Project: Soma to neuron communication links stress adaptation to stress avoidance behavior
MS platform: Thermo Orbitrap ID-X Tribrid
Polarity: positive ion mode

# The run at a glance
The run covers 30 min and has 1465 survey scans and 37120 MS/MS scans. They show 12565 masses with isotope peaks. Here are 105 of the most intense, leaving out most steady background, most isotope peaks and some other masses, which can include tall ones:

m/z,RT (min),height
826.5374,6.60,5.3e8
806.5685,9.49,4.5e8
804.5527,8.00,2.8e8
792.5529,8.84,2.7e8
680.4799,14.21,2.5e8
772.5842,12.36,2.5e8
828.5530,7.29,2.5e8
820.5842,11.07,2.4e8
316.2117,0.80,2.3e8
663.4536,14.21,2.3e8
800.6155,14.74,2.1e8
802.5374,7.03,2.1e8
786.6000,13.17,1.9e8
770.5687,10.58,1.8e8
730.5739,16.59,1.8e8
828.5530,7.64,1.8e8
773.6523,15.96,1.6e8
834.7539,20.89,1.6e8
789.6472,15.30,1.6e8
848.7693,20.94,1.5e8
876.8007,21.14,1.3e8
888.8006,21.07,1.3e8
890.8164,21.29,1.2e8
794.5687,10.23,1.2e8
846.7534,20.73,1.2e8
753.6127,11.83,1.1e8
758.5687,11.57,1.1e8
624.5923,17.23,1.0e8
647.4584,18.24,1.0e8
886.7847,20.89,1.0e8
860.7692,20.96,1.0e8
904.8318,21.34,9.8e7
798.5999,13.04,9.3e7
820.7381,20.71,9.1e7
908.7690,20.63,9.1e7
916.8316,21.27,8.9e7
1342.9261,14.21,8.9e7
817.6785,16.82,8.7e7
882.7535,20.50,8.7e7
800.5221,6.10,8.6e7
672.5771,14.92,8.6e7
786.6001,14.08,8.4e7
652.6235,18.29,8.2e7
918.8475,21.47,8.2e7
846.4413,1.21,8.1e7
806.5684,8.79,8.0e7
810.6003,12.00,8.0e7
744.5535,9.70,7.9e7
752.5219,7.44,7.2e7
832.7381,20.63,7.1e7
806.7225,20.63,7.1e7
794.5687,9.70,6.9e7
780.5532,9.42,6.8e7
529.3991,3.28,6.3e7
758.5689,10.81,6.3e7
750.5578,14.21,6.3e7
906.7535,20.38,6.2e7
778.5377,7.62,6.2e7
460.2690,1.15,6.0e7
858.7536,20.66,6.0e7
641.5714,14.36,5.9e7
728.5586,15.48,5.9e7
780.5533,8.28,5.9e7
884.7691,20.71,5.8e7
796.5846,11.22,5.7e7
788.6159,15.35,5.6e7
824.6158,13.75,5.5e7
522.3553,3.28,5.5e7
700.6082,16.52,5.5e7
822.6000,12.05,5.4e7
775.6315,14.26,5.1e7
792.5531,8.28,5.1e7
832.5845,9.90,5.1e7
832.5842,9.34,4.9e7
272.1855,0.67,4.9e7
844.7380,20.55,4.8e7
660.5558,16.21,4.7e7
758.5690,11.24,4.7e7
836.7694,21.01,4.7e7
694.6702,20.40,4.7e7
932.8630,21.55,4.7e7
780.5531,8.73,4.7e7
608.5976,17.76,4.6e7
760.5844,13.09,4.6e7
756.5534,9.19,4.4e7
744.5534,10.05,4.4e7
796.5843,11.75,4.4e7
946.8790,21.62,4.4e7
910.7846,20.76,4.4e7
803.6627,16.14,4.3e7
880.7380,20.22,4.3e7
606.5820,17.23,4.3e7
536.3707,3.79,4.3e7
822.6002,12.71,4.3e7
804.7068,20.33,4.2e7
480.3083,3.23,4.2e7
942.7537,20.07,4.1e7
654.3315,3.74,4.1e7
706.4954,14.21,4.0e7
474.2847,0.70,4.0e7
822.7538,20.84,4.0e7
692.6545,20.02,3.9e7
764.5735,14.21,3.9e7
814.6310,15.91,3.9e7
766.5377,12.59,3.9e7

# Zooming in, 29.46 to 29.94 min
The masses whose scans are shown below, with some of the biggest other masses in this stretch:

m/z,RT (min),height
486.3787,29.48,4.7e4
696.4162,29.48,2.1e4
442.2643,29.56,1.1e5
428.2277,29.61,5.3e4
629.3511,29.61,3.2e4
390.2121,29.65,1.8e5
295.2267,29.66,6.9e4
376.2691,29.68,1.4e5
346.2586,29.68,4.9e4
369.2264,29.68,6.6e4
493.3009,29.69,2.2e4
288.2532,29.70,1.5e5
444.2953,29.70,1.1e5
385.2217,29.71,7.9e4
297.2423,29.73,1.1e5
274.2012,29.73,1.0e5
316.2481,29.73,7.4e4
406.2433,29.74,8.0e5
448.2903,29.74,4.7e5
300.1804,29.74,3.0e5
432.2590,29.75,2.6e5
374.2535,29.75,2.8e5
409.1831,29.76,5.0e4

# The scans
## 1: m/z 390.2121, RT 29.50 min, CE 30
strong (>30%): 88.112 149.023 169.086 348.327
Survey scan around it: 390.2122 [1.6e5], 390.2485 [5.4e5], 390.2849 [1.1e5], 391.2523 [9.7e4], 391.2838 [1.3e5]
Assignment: Best ion formula, uncertain: C18H32NO8+. (p = 0.52) The spectrum may be mixed.
Annotated peaks:
169.086: C9H13O3+
149.023: C8H5O3+
88.112: C5H14N+

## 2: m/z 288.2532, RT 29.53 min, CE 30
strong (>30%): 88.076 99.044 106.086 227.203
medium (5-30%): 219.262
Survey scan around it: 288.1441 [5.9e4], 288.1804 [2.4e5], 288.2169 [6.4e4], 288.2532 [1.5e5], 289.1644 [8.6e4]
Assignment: Likely Lauryl diethanolamide, CCCCCCCCCCCC(=O)N(CCO)CCO or a close isomer (C16H33NO3, [M+H]+). (p = 0.80) The spectrum may be mixed.
Annotated peaks:
106.086: C4H12NO2+
99.044: C5H7O2+
88.076: C4H10NO+
Ranked candidates for C16H33NO3 [M+H]+:
Lauryl diethanolamide, CCCCCCCCCCCC(=O)N(CCO)CCO 49%
other 51%

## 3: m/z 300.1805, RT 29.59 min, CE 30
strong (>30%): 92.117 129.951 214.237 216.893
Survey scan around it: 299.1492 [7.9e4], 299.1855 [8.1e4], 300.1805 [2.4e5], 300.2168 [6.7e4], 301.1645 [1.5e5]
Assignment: Best ion formula, uncertain: C15H26NO5+. Much of the strong signal is not assigned to this ion.

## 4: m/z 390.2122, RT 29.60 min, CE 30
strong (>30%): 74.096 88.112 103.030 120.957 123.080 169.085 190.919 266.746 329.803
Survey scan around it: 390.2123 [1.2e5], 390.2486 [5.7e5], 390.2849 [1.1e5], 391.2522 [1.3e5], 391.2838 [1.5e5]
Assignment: Best ion formula, uncertain: C18H32NO8+. This scan alone may not settle the call. (p = 0.83) The spectrum may be mixed.
Annotated peaks:
169.085: C9H13O3+
123.080: C8H11O+
88.112: C5H14N+
74.096: C4H12N+

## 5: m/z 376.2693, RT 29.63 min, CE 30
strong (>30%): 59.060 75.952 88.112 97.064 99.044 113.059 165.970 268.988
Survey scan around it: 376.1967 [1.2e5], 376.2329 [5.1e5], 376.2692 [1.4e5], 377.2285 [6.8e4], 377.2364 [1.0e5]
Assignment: Best ion formula, uncertain: C19H38NO6+. This scan alone may not settle the call. (p = 0.88) The spectrum may be mixed.
Annotated peaks:
113.059: C6H9O2+
99.044: C5H7O2+
97.064: C6H9O+
88.112: C5H14N+

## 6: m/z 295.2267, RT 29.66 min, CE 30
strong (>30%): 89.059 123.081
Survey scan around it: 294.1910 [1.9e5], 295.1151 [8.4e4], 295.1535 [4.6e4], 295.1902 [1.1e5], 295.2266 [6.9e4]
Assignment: Best ion formula, uncertain: C18H31O3+. This scan alone may not settle the call. (p = 0.88) The spectrum may be mixed.
Annotated peaks:
123.081: C8H11O+
Ranked candidates for C18H30O3 [M+H]+:
CCCCC(C)CC1(CC)C=C(CC)C(=CC(=O)OC)O1 15%
10-(1,3-dioxolan-2-yl)-3,7,11-trimethyldodeca-2,6-dienal, CC(=CC=O)CCC=C(C)CCC(C(C)C)C1OCCO1 4%
other 81%

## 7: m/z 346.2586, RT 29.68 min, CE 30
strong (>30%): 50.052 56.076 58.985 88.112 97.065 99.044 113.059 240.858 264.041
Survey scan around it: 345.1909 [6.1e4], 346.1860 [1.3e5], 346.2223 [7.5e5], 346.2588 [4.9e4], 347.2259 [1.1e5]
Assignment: Best ion formula, uncertain: C18H36NO5+. Much of the strong signal is not assigned to this ion. The spectrum may be mixed.

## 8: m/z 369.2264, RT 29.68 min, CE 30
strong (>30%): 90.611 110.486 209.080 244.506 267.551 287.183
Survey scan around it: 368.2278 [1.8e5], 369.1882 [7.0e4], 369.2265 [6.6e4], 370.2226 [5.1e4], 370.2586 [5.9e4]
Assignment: Best ion formula, uncertain: C20H33O6+. This ion alone may not settle the call. Much of the strong signal is not assigned to this ion. The spectrum may be mixed.

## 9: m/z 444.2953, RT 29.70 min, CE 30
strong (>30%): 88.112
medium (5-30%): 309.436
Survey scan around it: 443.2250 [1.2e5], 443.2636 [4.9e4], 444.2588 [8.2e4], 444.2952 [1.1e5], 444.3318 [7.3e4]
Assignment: Best ion formula, uncertain: C23H42NO7+. This scan alone may not settle the call. (p = 0.80) The spectrum may be mixed.
Annotated peaks:
88.112: C5H14N+

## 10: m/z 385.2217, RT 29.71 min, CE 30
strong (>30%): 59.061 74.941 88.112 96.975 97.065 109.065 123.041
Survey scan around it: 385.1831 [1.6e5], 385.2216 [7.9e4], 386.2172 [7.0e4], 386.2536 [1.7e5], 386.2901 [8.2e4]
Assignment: Best ion formula, uncertain: C20H33O7+. This ion alone may not settle the call. Much of the strong signal is not assigned to this ion. The spectrum may be mixed.

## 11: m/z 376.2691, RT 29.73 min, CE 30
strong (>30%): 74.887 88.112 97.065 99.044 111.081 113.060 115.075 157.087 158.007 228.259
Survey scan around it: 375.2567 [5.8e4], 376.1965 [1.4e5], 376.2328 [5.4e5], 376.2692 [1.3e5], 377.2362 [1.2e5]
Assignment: Best ion formula, uncertain: C19H38NO6+. (p = 0.68) The spectrum may be mixed.
Annotated peaks:
115.075: C6H11O2+
113.060: C6H9O2+
111.081: C7H11O+
99.044: C5H7O2+
97.065: C6H9O+
88.112: C5H14N+

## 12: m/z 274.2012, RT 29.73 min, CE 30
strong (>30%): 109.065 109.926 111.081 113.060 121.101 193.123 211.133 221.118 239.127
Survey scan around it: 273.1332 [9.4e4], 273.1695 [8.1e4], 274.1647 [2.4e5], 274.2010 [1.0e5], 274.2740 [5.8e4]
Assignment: Best ion formula, uncertain: C14H28NO4+. The spectrum may be mixed.

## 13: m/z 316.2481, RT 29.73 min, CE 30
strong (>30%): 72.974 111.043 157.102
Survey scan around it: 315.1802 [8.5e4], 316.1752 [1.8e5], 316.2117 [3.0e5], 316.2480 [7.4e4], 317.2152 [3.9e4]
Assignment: Ion formula C17H34NO4+; adduct and structure open. This scan alone may not settle the call. (p = 0.91) The spectrum may be mixed.
Annotated peaks:
157.102: C12H13+
111.043: C6H7O2+

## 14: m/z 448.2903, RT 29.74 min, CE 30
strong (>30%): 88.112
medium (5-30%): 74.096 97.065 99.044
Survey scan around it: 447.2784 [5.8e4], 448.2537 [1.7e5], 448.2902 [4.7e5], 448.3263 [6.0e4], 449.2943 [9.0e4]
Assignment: Best ion formula, uncertain: C22H42NO8+. This scan alone may not settle the call. (p = 0.71).
Annotated peaks:
99.044: C5H7O2+
97.065: C6H9O+
88.112: C5H14N+
74.096: C4H12N+

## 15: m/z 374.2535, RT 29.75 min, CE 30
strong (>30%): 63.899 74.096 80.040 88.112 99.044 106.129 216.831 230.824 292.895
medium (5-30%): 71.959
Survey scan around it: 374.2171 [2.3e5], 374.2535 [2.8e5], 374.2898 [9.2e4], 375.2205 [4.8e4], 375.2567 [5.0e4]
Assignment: Best ion formula, uncertain: C19H36NO6+. Much of the strong signal is not assigned to this ion. The spectrum may be mixed.

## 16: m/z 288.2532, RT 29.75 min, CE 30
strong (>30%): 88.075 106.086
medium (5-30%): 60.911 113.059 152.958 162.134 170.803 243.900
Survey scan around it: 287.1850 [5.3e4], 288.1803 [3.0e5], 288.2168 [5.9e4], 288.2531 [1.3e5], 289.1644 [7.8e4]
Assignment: [M+H]+ of C16H33NO3; a weak lead is Lauryl diethanolamide, CCCCCCCCCCCC(=O)N(CCO)CCO or something close to it. (p = 0.61) The spectrum may be mixed.
Annotated peaks:
113.059: C6H9O2+
106.086: C4H12NO2+
88.075: C4H10NO+

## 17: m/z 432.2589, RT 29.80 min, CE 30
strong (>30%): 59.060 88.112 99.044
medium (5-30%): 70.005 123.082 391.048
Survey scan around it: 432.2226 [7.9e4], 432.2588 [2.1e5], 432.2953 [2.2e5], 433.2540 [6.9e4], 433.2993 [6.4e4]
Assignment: Best ion formula, uncertain: C21H38NO8+. This scan alone may not settle the call. (p = 0.77) The spectrum may be mixed.
Annotated peaks:
99.044: C5H7O2+
88.112: C5H14N+

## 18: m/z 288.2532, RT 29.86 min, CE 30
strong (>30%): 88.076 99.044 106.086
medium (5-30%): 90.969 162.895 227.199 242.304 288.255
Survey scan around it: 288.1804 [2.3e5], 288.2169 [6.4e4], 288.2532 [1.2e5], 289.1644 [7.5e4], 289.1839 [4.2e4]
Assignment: Lauryl diethanolamide, CCCCCCCCCCCC(=O)N(CCO)CCO or a close isomer (C16H33NO3, [M+H]+). (p = 0.94). Likely class: Fatty Acyls.
Annotated peaks:
288.255: C16H34NO3+ (precursor)
227.199: C14H27O2+ loss of C2H7NO
106.086: C4H12NO2+
99.044: C5H7O2+
88.076: C4H10NO+
Ranked candidates for C16H33NO3 [M+H]+:
Lauryl diethanolamide, CCCCCCCCCCCC(=O)N(CCO)CCO 15%
other 85%

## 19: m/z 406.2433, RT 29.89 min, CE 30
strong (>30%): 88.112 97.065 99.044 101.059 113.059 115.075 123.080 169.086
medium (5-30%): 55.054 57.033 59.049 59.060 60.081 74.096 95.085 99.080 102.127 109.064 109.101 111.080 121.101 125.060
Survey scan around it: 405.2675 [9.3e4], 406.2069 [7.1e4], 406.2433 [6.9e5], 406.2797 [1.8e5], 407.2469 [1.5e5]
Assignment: Best ion formula, uncertain: C19H36NO8+. (p = 0.76).
Annotated peaks:
169.086: C9H13O3+
125.060: C7H9O2+
123.080: C8H11O+
121.101: C9H13+
115.075: C6H11O2+
113.059: C6H9O2+
111.080: C7H11O+
109.101: C8H13+
109.064: C7H9O+
101.059: C5H9O2+
99.080: C6H11O+
99.044: C5H7O2+
97.065: C6H9O+
95.085: C7H11+
59.049: C3H7O+
57.033: C3H5O+
55.054: C4H7+

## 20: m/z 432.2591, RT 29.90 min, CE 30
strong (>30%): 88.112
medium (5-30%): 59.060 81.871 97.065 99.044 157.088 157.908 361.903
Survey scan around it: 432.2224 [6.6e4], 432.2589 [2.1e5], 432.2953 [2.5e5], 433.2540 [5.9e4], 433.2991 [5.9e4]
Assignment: Best ion formula, uncertain: C21H38NO8+. This scan alone may not settle the call. (p = 0.77) The spectrum may be mixed.
Annotated peaks:
157.088: C11H11N+•
99.044: C5H7O2+
97.065: C6H9O+
88.112: C5H14N+

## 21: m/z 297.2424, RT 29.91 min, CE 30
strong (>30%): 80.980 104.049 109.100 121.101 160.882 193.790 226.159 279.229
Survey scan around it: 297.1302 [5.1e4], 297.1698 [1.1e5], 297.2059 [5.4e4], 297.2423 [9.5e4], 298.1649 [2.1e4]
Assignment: Best ion formula, uncertain: C18H33O3+. The spectrum may be mixed.

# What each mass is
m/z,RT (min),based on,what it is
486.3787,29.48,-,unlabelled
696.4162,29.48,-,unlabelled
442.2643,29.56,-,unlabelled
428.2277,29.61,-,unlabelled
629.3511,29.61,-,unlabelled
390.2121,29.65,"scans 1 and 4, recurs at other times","tentatively C18H32NO8+ (the spectrum may be mixed) (perhaps background, or a peak's tail)"
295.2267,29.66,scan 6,tentatively C18H31O3+ (the spectrum may be mixed)
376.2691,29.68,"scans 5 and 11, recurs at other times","tentatively C19H38NO6+ (the spectrum may be mixed) (perhaps background, or a peak's tail)"
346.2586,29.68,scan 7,tentatively C18H36NO5+ (the spectrum may be mixed)
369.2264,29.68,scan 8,tentatively C20H33O6+ (the spectrum may be mixed)
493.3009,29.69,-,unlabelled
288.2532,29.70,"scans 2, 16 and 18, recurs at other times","likely Lauryl diethanolamide or an isomer, C16H33NO3 [M+H]+ (the spectrum may be mixed), usually a lab contaminant (perhaps background, or a peak's tail)"
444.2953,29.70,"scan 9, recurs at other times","tentatively C23H42NO7+ (the spectrum may be mixed) (perhaps background, or a peak's tail)"
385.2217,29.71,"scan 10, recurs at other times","tentatively C20H33O7+ (the spectrum may be mixed) (perhaps background, or a peak's tail)"
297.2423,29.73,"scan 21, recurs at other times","tentatively C18H33O3+ (the spectrum may be mixed) (perhaps background, or a peak's tail)"
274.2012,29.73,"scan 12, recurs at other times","tentatively C14H28NO4+ (the spectrum may be mixed) (perhaps background, or a peak's tail)"
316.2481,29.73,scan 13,probably C17H34NO4+ (the spectrum may be mixed)
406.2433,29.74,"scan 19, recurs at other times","tentatively C19H36NO8+ (perhaps background, or a peak's tail)"
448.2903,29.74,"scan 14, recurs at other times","tentatively C22H42NO8+ (perhaps background, or a peak's tail)"
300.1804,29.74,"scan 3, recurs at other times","tentatively C15H26NO5+ (the spectrum may be mixed) (perhaps background, or a peak's tail)"
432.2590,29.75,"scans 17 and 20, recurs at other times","tentatively C21H38NO8+ (the spectrum may be mixed) (perhaps background, or a peak's tail)"
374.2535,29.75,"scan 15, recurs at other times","tentatively C19H36NO6+ (the spectrum may be mixed) (perhaps background, or a peak's tail)"
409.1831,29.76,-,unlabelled